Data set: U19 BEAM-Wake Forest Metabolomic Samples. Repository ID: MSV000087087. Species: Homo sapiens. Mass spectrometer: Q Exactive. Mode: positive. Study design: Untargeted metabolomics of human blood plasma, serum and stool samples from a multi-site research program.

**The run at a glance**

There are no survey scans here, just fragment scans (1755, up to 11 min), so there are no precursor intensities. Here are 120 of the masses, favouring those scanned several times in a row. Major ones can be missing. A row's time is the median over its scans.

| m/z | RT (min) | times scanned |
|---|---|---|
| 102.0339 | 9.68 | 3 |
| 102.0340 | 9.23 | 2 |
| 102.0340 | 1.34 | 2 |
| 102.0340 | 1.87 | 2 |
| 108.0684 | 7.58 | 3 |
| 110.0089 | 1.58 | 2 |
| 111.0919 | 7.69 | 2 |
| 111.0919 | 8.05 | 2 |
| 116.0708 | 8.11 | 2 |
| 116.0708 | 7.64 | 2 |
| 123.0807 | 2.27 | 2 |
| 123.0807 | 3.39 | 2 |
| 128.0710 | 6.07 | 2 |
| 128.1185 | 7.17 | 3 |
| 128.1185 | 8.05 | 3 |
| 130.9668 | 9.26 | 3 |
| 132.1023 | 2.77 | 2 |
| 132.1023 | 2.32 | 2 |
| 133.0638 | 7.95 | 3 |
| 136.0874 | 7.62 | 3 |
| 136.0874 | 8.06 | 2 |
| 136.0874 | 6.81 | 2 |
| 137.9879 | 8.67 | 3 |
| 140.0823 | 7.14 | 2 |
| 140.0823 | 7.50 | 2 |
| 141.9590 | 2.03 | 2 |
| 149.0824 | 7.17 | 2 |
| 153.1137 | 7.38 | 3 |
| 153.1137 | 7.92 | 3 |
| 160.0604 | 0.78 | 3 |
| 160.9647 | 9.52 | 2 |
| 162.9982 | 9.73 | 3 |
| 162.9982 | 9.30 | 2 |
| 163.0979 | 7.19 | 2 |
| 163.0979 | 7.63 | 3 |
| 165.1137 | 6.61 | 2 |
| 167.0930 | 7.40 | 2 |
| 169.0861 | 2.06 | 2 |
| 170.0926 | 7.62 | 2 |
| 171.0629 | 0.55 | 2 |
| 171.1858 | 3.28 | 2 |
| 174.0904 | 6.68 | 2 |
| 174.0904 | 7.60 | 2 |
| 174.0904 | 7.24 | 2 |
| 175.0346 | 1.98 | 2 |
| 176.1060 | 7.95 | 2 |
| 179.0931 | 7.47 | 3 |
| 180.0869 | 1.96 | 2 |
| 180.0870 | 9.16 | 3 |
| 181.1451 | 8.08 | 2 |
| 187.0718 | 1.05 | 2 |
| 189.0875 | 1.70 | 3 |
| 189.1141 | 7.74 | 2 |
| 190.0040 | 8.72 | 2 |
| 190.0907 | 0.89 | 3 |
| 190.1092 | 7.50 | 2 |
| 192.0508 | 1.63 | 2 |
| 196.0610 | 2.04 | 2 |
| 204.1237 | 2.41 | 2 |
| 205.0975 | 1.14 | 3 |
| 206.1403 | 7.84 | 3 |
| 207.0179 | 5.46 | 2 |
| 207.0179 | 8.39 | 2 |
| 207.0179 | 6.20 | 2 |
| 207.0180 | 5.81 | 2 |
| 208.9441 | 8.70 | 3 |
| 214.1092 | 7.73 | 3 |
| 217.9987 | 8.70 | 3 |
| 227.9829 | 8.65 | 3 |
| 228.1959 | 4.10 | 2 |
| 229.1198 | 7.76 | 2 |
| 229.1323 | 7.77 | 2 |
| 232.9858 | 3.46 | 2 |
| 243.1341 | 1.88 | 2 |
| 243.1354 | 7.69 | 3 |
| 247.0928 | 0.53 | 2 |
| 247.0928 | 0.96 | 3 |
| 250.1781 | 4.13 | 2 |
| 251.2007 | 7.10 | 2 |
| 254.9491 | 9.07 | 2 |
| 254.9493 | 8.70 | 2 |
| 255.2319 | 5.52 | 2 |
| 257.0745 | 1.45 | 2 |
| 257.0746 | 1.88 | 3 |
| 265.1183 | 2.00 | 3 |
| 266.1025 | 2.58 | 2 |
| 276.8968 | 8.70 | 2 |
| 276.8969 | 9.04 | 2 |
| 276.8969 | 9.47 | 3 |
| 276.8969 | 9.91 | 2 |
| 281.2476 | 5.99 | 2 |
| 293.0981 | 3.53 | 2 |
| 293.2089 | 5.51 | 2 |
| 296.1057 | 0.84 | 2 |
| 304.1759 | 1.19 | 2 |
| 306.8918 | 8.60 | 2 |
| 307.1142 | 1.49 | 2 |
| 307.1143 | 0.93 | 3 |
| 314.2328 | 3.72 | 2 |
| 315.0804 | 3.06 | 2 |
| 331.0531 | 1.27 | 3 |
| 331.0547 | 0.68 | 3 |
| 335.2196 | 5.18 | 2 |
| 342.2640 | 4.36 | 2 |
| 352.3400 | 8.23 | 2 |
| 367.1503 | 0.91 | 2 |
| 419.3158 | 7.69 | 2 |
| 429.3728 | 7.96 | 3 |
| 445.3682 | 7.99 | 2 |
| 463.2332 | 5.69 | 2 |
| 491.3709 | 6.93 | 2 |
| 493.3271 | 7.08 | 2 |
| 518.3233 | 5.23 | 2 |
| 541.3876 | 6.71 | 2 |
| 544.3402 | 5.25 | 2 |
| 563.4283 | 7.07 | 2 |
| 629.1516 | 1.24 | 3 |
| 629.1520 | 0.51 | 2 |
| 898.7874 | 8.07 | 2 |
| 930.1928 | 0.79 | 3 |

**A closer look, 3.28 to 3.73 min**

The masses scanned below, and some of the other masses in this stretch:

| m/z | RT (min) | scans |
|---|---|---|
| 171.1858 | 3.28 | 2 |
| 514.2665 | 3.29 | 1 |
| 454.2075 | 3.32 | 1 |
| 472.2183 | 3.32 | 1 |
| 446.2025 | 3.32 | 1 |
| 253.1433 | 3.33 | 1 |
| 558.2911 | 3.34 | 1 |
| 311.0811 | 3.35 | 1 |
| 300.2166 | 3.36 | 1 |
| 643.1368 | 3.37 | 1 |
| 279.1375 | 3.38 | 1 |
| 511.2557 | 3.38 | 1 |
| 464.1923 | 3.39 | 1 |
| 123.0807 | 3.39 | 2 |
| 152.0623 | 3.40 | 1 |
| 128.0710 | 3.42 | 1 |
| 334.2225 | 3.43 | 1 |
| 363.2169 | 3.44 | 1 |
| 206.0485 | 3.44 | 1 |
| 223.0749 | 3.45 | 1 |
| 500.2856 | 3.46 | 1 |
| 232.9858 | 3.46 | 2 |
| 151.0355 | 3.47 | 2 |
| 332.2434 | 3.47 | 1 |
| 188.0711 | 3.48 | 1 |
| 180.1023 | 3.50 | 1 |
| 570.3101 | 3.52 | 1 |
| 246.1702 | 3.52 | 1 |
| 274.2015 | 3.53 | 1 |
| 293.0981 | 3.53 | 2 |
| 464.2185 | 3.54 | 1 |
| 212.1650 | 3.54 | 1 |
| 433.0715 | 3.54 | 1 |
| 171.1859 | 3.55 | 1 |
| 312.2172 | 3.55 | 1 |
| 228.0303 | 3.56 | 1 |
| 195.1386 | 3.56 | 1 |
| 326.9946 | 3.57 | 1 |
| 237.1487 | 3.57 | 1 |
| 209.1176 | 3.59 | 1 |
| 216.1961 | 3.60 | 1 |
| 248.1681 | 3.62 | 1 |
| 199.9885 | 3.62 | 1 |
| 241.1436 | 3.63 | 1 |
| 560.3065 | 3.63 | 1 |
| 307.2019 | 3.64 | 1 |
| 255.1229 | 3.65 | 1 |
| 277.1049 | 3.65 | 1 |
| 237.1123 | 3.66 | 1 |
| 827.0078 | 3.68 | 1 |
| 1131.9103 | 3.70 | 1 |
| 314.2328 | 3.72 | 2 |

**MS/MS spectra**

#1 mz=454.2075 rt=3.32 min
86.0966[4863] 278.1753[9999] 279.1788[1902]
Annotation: Ion C22H32NO9+, likely [M+H]+ of C22H31NO9; structure open. Class: Organooxygen compounds.
Peak formulas, by exact mass:
  278.1753 C16H24NO3+
  86.0966 C5H12N+
Structure candidates for C22H31NO9 [M+H]+, most likely first:
  0.12 O=C(O)C1OC(Oc2cc(CCCCC(=O)N3CCCCC3)ccc2O)C(O)C(O)C1O (in silico)
  0.10 O=C(O)C1OC(Oc2ccc(CCCCC(=O)N3CCCCC3)cc2O)C(O)C(O)C1O (in silico)
  0.78 none of these

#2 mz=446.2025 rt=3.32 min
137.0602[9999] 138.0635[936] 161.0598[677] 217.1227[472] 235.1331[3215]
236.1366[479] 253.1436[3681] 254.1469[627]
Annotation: Ion C20H32NO10+, likely [M+NH4]+ of C20H28O10; structure open.
Peak formulas, by exact mass:
  253.1436 C14H21O4+
  235.1331 C14H19O3+
  217.1227 C14H17O2+
  161.0598 C10H9O2+
  137.0602 C8H9O2+

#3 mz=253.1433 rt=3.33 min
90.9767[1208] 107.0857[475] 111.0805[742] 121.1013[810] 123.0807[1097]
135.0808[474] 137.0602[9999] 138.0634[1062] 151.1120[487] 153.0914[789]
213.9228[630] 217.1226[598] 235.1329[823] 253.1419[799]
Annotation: Ion C14H21O4+, likely [M+H]+ of C14H20O4; structure open.
Peak formulas, by exact mass:
  253.1419 C14H21O4+ precursor
  235.1329 C14H19O3+
  217.1226 C14H17O2+
  153.0914 C9H13O2+
  151.1120 C10H15O+
  137.0602 C8H9O2+
  135.0808 C9H11O+
  123.0807 C8H11O+
  121.1013 C9H13+
  111.0805 C7H11O+
  107.0857 C8H11+
Structure candidates for C14H20O4 [M+H]+, most likely first:
  0.08 7-(3-hydroxy-5-methoxyphenyl)heptanoic acid, COc1cc(O)cc(CCCCCCC(=O)O)c1
  0.03 COc1cc(CCCCCCC(=O)O)ccc1O (in silico)
  0.89 none of these

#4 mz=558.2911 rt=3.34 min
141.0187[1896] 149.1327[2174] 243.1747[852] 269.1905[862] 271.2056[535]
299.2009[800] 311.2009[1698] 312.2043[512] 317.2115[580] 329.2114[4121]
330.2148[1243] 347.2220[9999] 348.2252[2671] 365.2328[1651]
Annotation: Ion C27H44NO11+, likely [M+NH4]+ of C27H40O11; structure open. Class: Steroids and steroid derivatives.
Peak formulas, by exact mass:
  365.2328 C21H33O5+
  347.2220 C21H31O4+
  329.2114 C21H29O3+
  317.2115 C20H29O3+
  299.2009 C20H27O2+
  271.2056 C19H27O+
  269.1905 C19H25O+
  243.1747 C17H23O+
  149.1327 C11H17+
  141.0187 C6H5O4+
Structure candidates for C27H40O11 [M+NH4]+, most likely first:
  0.38 CC12CCC(OC3OC(C(=O)O)C(O)C(O)C3O)CC1CCC1C2C(=O)CC2(C)C1CCC2(O)C(=O)CO
  0.21 CC12CCC(O)CC1CCC1C2C(=O)CC2(C)C1CCC2(O)C(=O)COC1OC(C(=O)O)C(O)C(O)C1O
  0.04 Tetrahydroaldosterone-3-glucuronide, CC12CCC(OC3OC(C(=O)O)C(O)C(O)C3O)CC1CCC1C2C2CC3(C(O)O2)C(C(=O)CO)CCC13
  0.37 none of these

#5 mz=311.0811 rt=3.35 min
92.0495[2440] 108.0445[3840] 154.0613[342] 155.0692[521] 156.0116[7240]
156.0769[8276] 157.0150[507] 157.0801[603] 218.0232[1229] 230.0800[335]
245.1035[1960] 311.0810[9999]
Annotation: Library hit: Sulfadimethoxine; C12H14N4O4S; [M+H]+; COc1cc(NS(=O)(=O)c2ccc(N)cc2)nc(OC)n1. Alternative with the same formula: Sulfadoxine (COc1ncnc(NS(=O)(=O)c2ccc(N)cc2)c1OC). Belongs to Benzene and substituted derivatives.
Peak formulas, by exact mass:
  311.0810 C12H15N4O4S+ precursor
  245.1035 C12H13N4O2+
  218.0232 C6H8N3O4S+
  156.0769 C6H10N3O2+
  156.0116 C6H6NO2S+
  154.0613 C6H8N3O2+
  108.0445 C6H6NO+
  92.0495 C6H6N+

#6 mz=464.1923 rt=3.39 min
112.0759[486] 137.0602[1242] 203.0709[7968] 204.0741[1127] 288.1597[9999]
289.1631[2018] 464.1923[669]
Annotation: Ion C23H30NO9+, likely [M+H]+ of C23H29NO9; structure open. Class: Organooxygen compounds.
Peak formulas, by exact mass:
  464.1923 C23H30NO9+ precursor
  288.1597 C17H22NO3+
  203.0709 C12H11O3+
  137.0602 C8H9O2+
  112.0759 C6H10NO+
Structure candidates for C23H29NO9 [M+H]+, most likely first:
  0.21 COc1cc(C=CC=CC(=O)N2CCCCC2)ccc1OC1OC(C(=O)O)C(O)C(O)C1O (in silico)
  0.03 COc1ccc(C=CC=CC(=O)N2CCCCC2)cc1OC1OC(C(=O)O)C(O)C(O)C1O (in silico)
  0.76 none of these

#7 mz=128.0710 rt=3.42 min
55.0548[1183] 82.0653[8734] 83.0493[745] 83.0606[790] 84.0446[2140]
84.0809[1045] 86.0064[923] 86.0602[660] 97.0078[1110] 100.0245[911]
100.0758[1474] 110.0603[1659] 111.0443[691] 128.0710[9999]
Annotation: Ion formula C6H10NO2+; adduct and structure open.
Peak formulas, by exact mass:
  128.0710 C6H10NO2+ precursor
  111.0443 C6H7O2+
  110.0603 C6H8NO+
  100.0758 C5H10NO+
  86.0602 C4H8NO+
  84.0809 C5H10N+
  84.0446 C4H6NO+
  83.0493 C5H7O+
  82.0653 C5H8N+
  55.0548 C4H7+
Structure candidates for C6H11NO3 [M+H-H2O]+, most likely first:
  0.09 Allysine, NC(CCCC=O)C(=O)O
  0.05 4-amino-5-oxohexanoic acid, CC(=O)C(N)CCC(=O)O
  0.86 none of these

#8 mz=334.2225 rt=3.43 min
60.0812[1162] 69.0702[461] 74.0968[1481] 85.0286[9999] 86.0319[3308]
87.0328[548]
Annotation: acylcarnitine; CAR 9:0;O2; C16H31NO6; [M+H]+.
Peak formulas, by exact mass:
  85.0286 C4H5O2+
  74.0968 C4H12N+
  69.0702 C5H9+
  60.0812 C3H10N+

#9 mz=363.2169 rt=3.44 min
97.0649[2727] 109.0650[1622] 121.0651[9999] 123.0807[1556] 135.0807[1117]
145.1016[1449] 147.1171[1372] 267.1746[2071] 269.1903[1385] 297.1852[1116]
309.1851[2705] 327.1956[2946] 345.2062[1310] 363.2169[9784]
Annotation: [M+H]+ of Hydrocortisone (C21H30O5); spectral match. C1CC2=CC(=O)CCC2(C)C2C(O)CC3(C)C(CCC3(O)C(=O)CO)C12 Isomers are not excluded. (Lipids and lipid-like molecules > Steroids and steroid derivatives).
Peak formulas, by exact mass:
  363.2169 C21H31O5+ precursor
  345.2062 C21H29O4+
  327.1956 C21H27O3+
  309.1851 C21H25O2+
  297.1852 C20H25O2+
  269.1903 C19H25O+
  267.1746 C19H23O+
  147.1171 C11H15+
  145.1016 C11H13+
  135.0807 C9H11O+
  123.0807 C8H11O+
  121.0651 C8H9O+
  109.0650 C7H9O+
  97.0649 C6H9O+

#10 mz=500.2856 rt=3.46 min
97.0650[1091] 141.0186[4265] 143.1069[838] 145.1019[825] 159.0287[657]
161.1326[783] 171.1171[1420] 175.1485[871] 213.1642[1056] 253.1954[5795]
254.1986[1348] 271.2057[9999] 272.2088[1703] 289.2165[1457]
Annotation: Tentatively 11-beta-hydroxyandrosterone-3-glucuronide, CC12CC(O)C3C(CCC4CC(OC5OC(C(=O)O)C(O)C(O)C5O)CCC43C)C1CCC2=O or a related isomer (C25H38O9, [M+NH4]+). Class: Steroids and steroid derivatives.
Peak formulas, by exact mass:
  289.2165 C19H29O2+
  271.2057 C19H27O+
  253.1954 C19H25+
  213.1642 C16H21+
  175.1485 C13H19+
  171.1171 C13H15+
  161.1326 C12H17+
  159.0287 C6H7O5+
  145.1019 C11H13+
  143.1069 C8H15O2+
  141.0186 C6H5O4+
  97.0650 C6H9O+
Structure candidates for C25H38O9 [M+NH4]+, most likely first:
  0.41 11-beta-hydroxyandrosterone-3-glucuronide, CC12CC(O)C3C(CCC4CC(OC5OC(C(=O)O)C(O)C(O)C5O)CCC43C)C1CCC2=O
  0.07 CC12CCC3C(CCC4CC(OC5OC(C(=O)O)C(O)C(O)C5O)CC(O)C43C)C1CCC2=O
  0.52 none of these

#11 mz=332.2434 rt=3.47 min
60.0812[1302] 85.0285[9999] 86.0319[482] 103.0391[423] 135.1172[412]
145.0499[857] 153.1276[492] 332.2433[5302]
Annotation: CAR 10:0;O, C17H33NO5, [M+H]+; acylcarnitine by its class-specific fragments.
Peak formulas, by exact mass:
  332.2433 C17H34NO5+ precursor
  153.1276 C10H17O+
  145.0499 C6H9O4+
  135.1172 C10H15+
  103.0391 C4H7O3+
  85.0285 C4H5O2+
  60.0812 C3H10N+

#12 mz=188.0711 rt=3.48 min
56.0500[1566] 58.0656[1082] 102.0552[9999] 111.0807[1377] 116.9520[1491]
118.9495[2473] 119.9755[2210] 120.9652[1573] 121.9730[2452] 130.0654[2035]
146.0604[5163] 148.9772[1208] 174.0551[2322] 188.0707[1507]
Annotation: Tentative composition C11H10NO2+. A better scan would help confirm this.

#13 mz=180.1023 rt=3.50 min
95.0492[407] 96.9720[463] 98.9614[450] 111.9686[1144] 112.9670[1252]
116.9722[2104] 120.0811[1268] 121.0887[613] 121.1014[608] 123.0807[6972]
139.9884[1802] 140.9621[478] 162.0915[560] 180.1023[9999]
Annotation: Ion formula C10H14NO2+; adduct and structure open.
Peak formulas, by exact mass:
  180.1023 C10H14NO2+ precursor
  162.0915 C10H12NO+
  123.0807 C8H11O+
  121.1014 C9H13+
  120.0811 C8H10N+
  95.0492 C6H7O+

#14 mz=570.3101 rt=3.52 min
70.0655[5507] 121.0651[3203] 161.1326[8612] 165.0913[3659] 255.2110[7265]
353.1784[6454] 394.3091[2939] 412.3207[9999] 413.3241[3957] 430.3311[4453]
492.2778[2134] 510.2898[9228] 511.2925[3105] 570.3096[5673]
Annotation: Ion C29H48NO8S+, likely [M+H]+ of C29H47NO8S; structure open. Class: Steroids and steroid derivatives.
Peak formulas, by exact mass:
  570.3096 C29H48NO8S+ precursor
  510.2898 C27H44NO6S+
  492.2778 C27H42NO5S+
  430.3311 C27H44NO3+
  412.3207 C27H42NO2+
  394.3091 C24H42O4+•
  353.1784 C19H29O4S+
  255.2110 C19H27+
  165.0913 C10H13O2+
  161.1326 C12H17+
  121.0651 C8H9O+
  70.0655 C4H8N+

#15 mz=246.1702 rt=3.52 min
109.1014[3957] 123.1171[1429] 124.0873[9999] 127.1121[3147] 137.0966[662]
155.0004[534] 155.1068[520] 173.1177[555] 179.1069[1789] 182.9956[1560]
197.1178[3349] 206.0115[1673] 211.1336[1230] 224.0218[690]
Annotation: Ion C12H24NO4+, likely [M+NH4]+ of C12H20O4; structure open.
Peak formulas, by exact mass:
  211.1336 C12H19O3+
  197.1178 C11H17O3+
  179.1069 C11H15O2+
  173.1177 C9H17O3+
  155.1068 C9H15O2+
  137.0966 C9H13O+
  127.1121 C8H15O+
  123.1171 C9H15+
  109.1014 C8H13+

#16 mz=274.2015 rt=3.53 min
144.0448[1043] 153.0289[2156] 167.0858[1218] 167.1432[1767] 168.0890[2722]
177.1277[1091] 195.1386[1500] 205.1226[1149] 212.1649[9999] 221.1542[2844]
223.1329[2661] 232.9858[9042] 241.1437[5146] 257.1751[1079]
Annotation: Tentative composition C14H28NO4+. Much of the strong signal is not assigned to this ion.

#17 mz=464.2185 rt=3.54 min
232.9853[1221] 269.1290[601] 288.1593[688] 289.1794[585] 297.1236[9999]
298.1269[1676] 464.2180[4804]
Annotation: Tentative composition C26H30N3O5+. A better scan would help confirm this.
Peak formulas, by exact mass:
  464.2180 C26H30N3O5+ precursor
  297.1236 C17H17N2O3+
  288.1593 C17H22NO3+
  269.1290 C16H17N2O2+

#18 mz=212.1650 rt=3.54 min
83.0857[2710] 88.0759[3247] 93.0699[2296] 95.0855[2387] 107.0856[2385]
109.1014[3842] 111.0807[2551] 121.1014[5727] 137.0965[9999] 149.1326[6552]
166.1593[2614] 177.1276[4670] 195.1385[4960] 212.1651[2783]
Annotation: Ion formula C12H22NO2+; adduct and structure open.
Peak formulas, by exact mass:
  212.1651 C12H22NO2+ precursor
  195.1385 C12H19O2+
  177.1276 C12H17O+
  166.1593 C11H20N+
  149.1326 C11H17+
  137.0965 C9H13O+
  121.1014 C9H13+
  111.0807 C7H11O+
  109.1014 C8H13+
  107.0856 C8H11+
  95.0855 C7H11+
  93.0699 C7H9+
  83.0857 C6H11+

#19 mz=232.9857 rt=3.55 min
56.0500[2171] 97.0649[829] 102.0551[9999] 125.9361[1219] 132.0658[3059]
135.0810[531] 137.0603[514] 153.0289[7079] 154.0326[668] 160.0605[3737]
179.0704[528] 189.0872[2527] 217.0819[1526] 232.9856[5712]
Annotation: Precursor loses SO3 to 153.0289. No confident formula. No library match.

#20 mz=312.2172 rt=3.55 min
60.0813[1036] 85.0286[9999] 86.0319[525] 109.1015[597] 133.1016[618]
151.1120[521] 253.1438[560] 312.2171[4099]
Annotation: acylcarnitine; CAR 10:2; C17H29NO4; [M+H]+.
Peak formulas, by exact mass:
  312.2171 C17H30NO4+ precursor
  253.1438 C14H21O4+
  151.1120 C10H15O+
  133.1016 C10H13+
  109.1015 C8H13+
  85.0286 C4H5O2+
  60.0813 C3H10N+

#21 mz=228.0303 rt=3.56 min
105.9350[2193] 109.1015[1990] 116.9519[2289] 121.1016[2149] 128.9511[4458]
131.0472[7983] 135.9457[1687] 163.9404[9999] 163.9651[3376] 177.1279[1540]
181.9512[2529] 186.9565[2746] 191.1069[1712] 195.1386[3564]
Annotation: No confident formula. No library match.

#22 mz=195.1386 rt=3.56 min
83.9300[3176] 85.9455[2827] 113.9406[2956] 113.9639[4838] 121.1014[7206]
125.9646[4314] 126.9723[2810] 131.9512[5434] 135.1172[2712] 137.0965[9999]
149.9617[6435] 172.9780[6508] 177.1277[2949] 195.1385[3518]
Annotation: Ion C12H19O2+, likely [M+H]+ of C12H18O2; structure open. Much of the strong signal is not assigned to this ion.

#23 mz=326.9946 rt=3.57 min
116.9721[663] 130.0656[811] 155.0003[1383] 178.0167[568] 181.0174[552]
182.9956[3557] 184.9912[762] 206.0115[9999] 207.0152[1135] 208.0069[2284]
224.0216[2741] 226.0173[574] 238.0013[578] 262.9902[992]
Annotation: No confident formula. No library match.

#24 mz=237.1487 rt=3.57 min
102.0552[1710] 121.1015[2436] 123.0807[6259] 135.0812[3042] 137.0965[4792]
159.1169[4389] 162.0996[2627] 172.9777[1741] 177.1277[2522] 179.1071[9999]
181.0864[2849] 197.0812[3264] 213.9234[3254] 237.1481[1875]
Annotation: Ion formula C14H21O3+; adduct and structure open.
Peak formulas, by exact mass:
  237.1481 C14H21O3+ precursor
  181.0864 C10H13O3+
  179.1071 C11H15O2+
  177.1277 C12H17O+
  159.1169 C12H15+
  137.0965 C9H13O+
  135.0812 C9H11O+
  123.0807 C8H11O+
  121.1015 C9H13+
Structure candidates for C14H20O3 [M+H]+, most likely first:
  0.23 CC(=O)OC1CCC2=C(C)C(=O)CCC2(C)C1
  0.18 CC(=O)OC1CCCC2=C(C)C(=O)CCC21C
  0.09 CC=C1C(=O)CC2C(OC(C)=O)CCCC12C
  0.05 4-[5-(4-oxopentan-2-yl)furan-2-yl]pentan-2-one, CC(=O)CC(C)c1ccc(C(C)CC(C)=O)o1
  0.45 none of these

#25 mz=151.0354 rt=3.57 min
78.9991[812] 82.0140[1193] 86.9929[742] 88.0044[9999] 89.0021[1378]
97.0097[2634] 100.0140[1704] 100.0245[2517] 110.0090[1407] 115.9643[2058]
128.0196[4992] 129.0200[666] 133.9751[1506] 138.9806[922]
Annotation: Likely magnesium adduct ion: MgC5H7N2O2+. A better scan would help confirm this.

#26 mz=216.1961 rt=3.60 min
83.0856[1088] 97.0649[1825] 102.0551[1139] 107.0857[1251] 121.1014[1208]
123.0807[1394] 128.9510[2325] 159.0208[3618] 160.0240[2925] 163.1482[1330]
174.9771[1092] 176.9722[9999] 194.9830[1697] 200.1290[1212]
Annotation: Ion formula C12H26NO2+; adduct and structure open. Much of the strong signal is not assigned to this ion.

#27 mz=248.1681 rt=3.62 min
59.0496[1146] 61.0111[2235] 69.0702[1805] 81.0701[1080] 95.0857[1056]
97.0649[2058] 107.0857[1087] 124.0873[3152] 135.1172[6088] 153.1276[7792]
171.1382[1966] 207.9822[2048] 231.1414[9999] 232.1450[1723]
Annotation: Ion formula C12H26NO2S+; adduct and structure open.
Peak formulas, by exact mass:
  231.1414 C12H23O2S+
  171.1382 C10H19O2+
  153.1276 C10H17O+
  135.1172 C10H15+
  107.0857 C8H11+
  97.0649 C6H9O+
  95.0857 C7H11+
  81.0701 C6H9+
  69.0702 C5H9+
  61.0111 C2H5S+
  59.0496 C3H7O+

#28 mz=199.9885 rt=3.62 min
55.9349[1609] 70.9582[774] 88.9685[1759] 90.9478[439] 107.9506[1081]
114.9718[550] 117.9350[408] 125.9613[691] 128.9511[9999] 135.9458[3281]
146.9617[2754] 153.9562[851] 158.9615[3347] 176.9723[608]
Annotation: Likely inorganic or metal-containing ion.

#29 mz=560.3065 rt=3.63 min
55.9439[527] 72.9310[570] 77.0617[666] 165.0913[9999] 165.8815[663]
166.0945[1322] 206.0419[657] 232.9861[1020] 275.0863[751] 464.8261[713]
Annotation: Ion C27H46NO11+, likely [M+NH4]+ of C27H42O11; structure open. Class: Steroids and steroid derivatives. A better scan would help confirm this.
Peak formulas, by exact mass:
  165.0913 C10H13O2+
Structure candidates for C27H42O11 [M+NH4]+, most likely first:
  0.10 CC12CCC(OC3OC(C(=O)O)C(O)C(O)C3O)CC1CCC1C2C(O)CC2(C)C1CCC2(O)C(=O)CO
  0.07 Cortolone-3-glucuronide, CC12CC(OC3OC(C(=O)O)C(O)C(O)C3O)CCC1CCC1C2C(=O)CC2(C)C1CCC2(O)C(O)CO
  0.83 none of these

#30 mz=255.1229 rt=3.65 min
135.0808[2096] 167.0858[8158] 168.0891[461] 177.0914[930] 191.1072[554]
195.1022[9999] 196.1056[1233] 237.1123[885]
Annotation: Tentatively 3,4-dimethyl-5-carboxyethyl-2-furanbutanoic acid, Cc1c(CCCC(=O)O)oc(CCC(=O)O)c1C (C13H18O5, [M+H]+).
Peak formulas, by exact mass:
  237.1123 C13H17O4+
  195.1022 C11H15O3+
  191.1072 C12H15O2+
  177.0914 C11H13O2+
  135.0808 C9H11O+
Structure candidates for C13H18O5 [M+H]+, most likely first:
  0.53 3,4-dimethyl-5-carboxyethyl-2-furanbutanoic acid, Cc1c(CCCC(=O)O)oc(CCC(=O)O)c1C
  0.20 4-methyl-5-carboxyethyl-2-furanpentanoic acid, Cc1cc(CCCCC(=O)O)oc1CCC(=O)O
  0.27 none of these

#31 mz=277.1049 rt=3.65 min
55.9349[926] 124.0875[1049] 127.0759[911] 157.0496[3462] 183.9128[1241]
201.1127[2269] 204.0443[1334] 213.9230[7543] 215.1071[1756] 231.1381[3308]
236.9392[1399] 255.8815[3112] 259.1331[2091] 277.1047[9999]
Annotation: Comes out with scan 30, and together they fit one molecule, C13H18O5, as [M+H]+ there and [M+Na]+ here. So this ion is probably C13H18NaO5+.

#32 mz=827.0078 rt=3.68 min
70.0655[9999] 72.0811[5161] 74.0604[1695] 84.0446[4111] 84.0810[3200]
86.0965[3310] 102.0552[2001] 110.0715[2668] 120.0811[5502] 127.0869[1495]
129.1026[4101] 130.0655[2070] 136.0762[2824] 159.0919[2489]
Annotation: Low-mass fragments fit 159.0919 C10H11N2+, 136.0762 C8H10NO+, 130.0655 C9H8N+, 129.1026 C6H13N2O+, 127.0869 C6H11N2O+, 120.0811 C8H10N+, 110.0715 C5H8N3+, 102.0552 C4H8NO2+, 86.0965 C5H12N+, 84.0810 C5H10N+, 84.0446 C4H6NO+, 74.0604 C3H8NO+, 72.0811 C4H10N+, 70.0655 C4H8N+. Often a marker: 159.0919 (tryptophan immonium), 136.0762 (tyrosine immonium), 130.0655 (indole methylene); isomers are possible. No confident formula. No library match.

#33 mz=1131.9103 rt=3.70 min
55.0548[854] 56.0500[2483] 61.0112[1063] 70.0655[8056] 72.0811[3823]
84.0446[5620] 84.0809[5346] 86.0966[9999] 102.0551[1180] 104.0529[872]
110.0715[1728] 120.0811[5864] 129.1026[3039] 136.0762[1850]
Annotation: Low-mass fragments fit 136.0762 C8H10NO+, 129.1026 C6H13N2O+, 120.0811 C8H10N+, 110.0715 C5H8N3+, 102.0551 C4H8NO2+, 86.0966 C5H12N+, 84.0809 C5H10N+, 84.0446 C4H6NO+, 72.0811 C4H10N+, 70.0655 C4H8N+, 56.0500 C3H6N+, 55.0548 C4H7+. Often a marker: 136.0762 (tyrosine immonium), 120.0811 (phenylalanine immonium), 110.0715 (histidine immonium); isomers are possible. No confident formula. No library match.

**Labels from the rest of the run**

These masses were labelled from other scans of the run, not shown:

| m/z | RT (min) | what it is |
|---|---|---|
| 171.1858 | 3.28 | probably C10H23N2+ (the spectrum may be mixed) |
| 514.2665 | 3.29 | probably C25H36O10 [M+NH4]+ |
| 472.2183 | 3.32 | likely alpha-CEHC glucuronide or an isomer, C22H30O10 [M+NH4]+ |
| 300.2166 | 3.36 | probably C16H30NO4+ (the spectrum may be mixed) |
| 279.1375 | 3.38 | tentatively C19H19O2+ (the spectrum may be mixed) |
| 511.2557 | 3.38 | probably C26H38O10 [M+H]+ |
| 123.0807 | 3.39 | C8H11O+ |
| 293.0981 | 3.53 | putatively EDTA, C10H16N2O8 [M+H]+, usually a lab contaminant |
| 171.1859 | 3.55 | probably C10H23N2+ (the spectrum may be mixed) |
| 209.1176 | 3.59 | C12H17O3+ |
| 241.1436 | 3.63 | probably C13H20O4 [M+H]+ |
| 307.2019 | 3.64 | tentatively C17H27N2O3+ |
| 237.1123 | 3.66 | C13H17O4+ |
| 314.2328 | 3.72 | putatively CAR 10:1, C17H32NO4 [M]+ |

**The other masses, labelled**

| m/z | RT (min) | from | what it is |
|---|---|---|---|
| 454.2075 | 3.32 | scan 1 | probably C22H31NO9 [M+H]+ |
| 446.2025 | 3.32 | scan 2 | probably C20H28O10 [M+NH4]+ |
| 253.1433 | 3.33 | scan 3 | probably C14H20O4 [M+H]+ |
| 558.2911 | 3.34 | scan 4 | probably C27H40O11 [M+NH4]+ |
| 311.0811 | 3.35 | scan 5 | putatively Sulfadimethoxine or an isomer, C12H14N4O4S [M+H]+, often an added standard |
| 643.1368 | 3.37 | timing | probably [2M+Na]+ of the molecule that gives 311.0811 (putatively Sulfadimethoxine or an isomer), often an added standard |
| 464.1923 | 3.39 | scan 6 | probably C23H29NO9 [M+H]+ |
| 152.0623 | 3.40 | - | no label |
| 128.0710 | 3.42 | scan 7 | C6H10NO2+ |
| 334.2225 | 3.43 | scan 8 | CAR 9:0;O2, C16H31NO6 [M+H]+ |
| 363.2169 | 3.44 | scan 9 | putatively Hydrocortisone, C21H30O5 [M+H]+ |
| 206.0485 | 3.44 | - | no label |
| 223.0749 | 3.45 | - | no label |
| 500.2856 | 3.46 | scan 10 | tentatively 11-beta-hydroxyandrosterone-3-glucuronide or an isomer, C25H38O9 [M+NH4]+ |
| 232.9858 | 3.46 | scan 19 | no label |
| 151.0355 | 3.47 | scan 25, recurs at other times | probably a magnesium adduct ion (perhaps background, or a peak's tail) |
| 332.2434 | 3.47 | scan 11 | CAR 10:0;O, C17H33NO5 [M+H]+ |
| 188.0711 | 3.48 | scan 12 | tentatively C11H10NO2+ |
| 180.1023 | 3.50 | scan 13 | C10H14NO2+ |
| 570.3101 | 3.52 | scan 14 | probably C29H47NO8S [M+H]+ |
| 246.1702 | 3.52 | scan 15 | probably C12H20O4 [M+NH4]+ |
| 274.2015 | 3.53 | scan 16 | tentatively C14H28NO4+ (the spectrum may be mixed) |
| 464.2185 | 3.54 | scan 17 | tentatively C26H30N3O5+ |
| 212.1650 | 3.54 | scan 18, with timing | probably [M+NH4]+ of the molecule that gives 195.1386 (C12H18O2) |
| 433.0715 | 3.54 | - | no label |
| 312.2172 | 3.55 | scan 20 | CAR 10:2, C17H29NO4 [M+H]+ |
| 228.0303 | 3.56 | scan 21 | no label |
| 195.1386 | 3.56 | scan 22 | probably C12H18O2 [M+H]+ (the spectrum may be mixed) |
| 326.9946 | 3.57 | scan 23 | no label |
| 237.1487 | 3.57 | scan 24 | C14H21O3+ |
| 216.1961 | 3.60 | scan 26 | probably C12H26NO2+ (the spectrum may be mixed) |
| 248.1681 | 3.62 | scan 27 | C12H26NO2S+ |
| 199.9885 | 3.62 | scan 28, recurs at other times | probably an inorganic or metal-containing ion (perhaps background, or a peak's tail) |
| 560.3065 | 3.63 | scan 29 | probably C27H42O11 [M+NH4]+ |
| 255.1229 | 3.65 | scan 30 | tentatively 3,4-dimethyl-5-carboxyethyl-2-furanbutanoic acid, C13H18O5 [M+H]+ |
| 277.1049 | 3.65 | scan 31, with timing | probably [M+Na]+ of the molecule that gives 255.1229 (C13H18O5) |
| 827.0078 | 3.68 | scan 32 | no label |
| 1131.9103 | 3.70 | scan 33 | no label |

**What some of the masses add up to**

- At 3.35 min, 2 masses probably come from one molecule, putatively Sulfadimethoxine or an isomer (C12H14N4O4S), often an added standard: 311.0811 [M+H]+ and 643.1368 [2M+Na]+.
- At 3.56 min, 2 masses probably come from one molecule, C12H18O2: 195.1386 [M+H]+ and 212.1650 [M+NH4]+.
- At 3.65 min, 2 masses probably come from one molecule, tentatively 3,4-dimethyl-5-carboxyethyl-2-furanbutanoic acid (C13H18O5): 255.1229 [M+H]+ and 277.1049 [M+Na]+.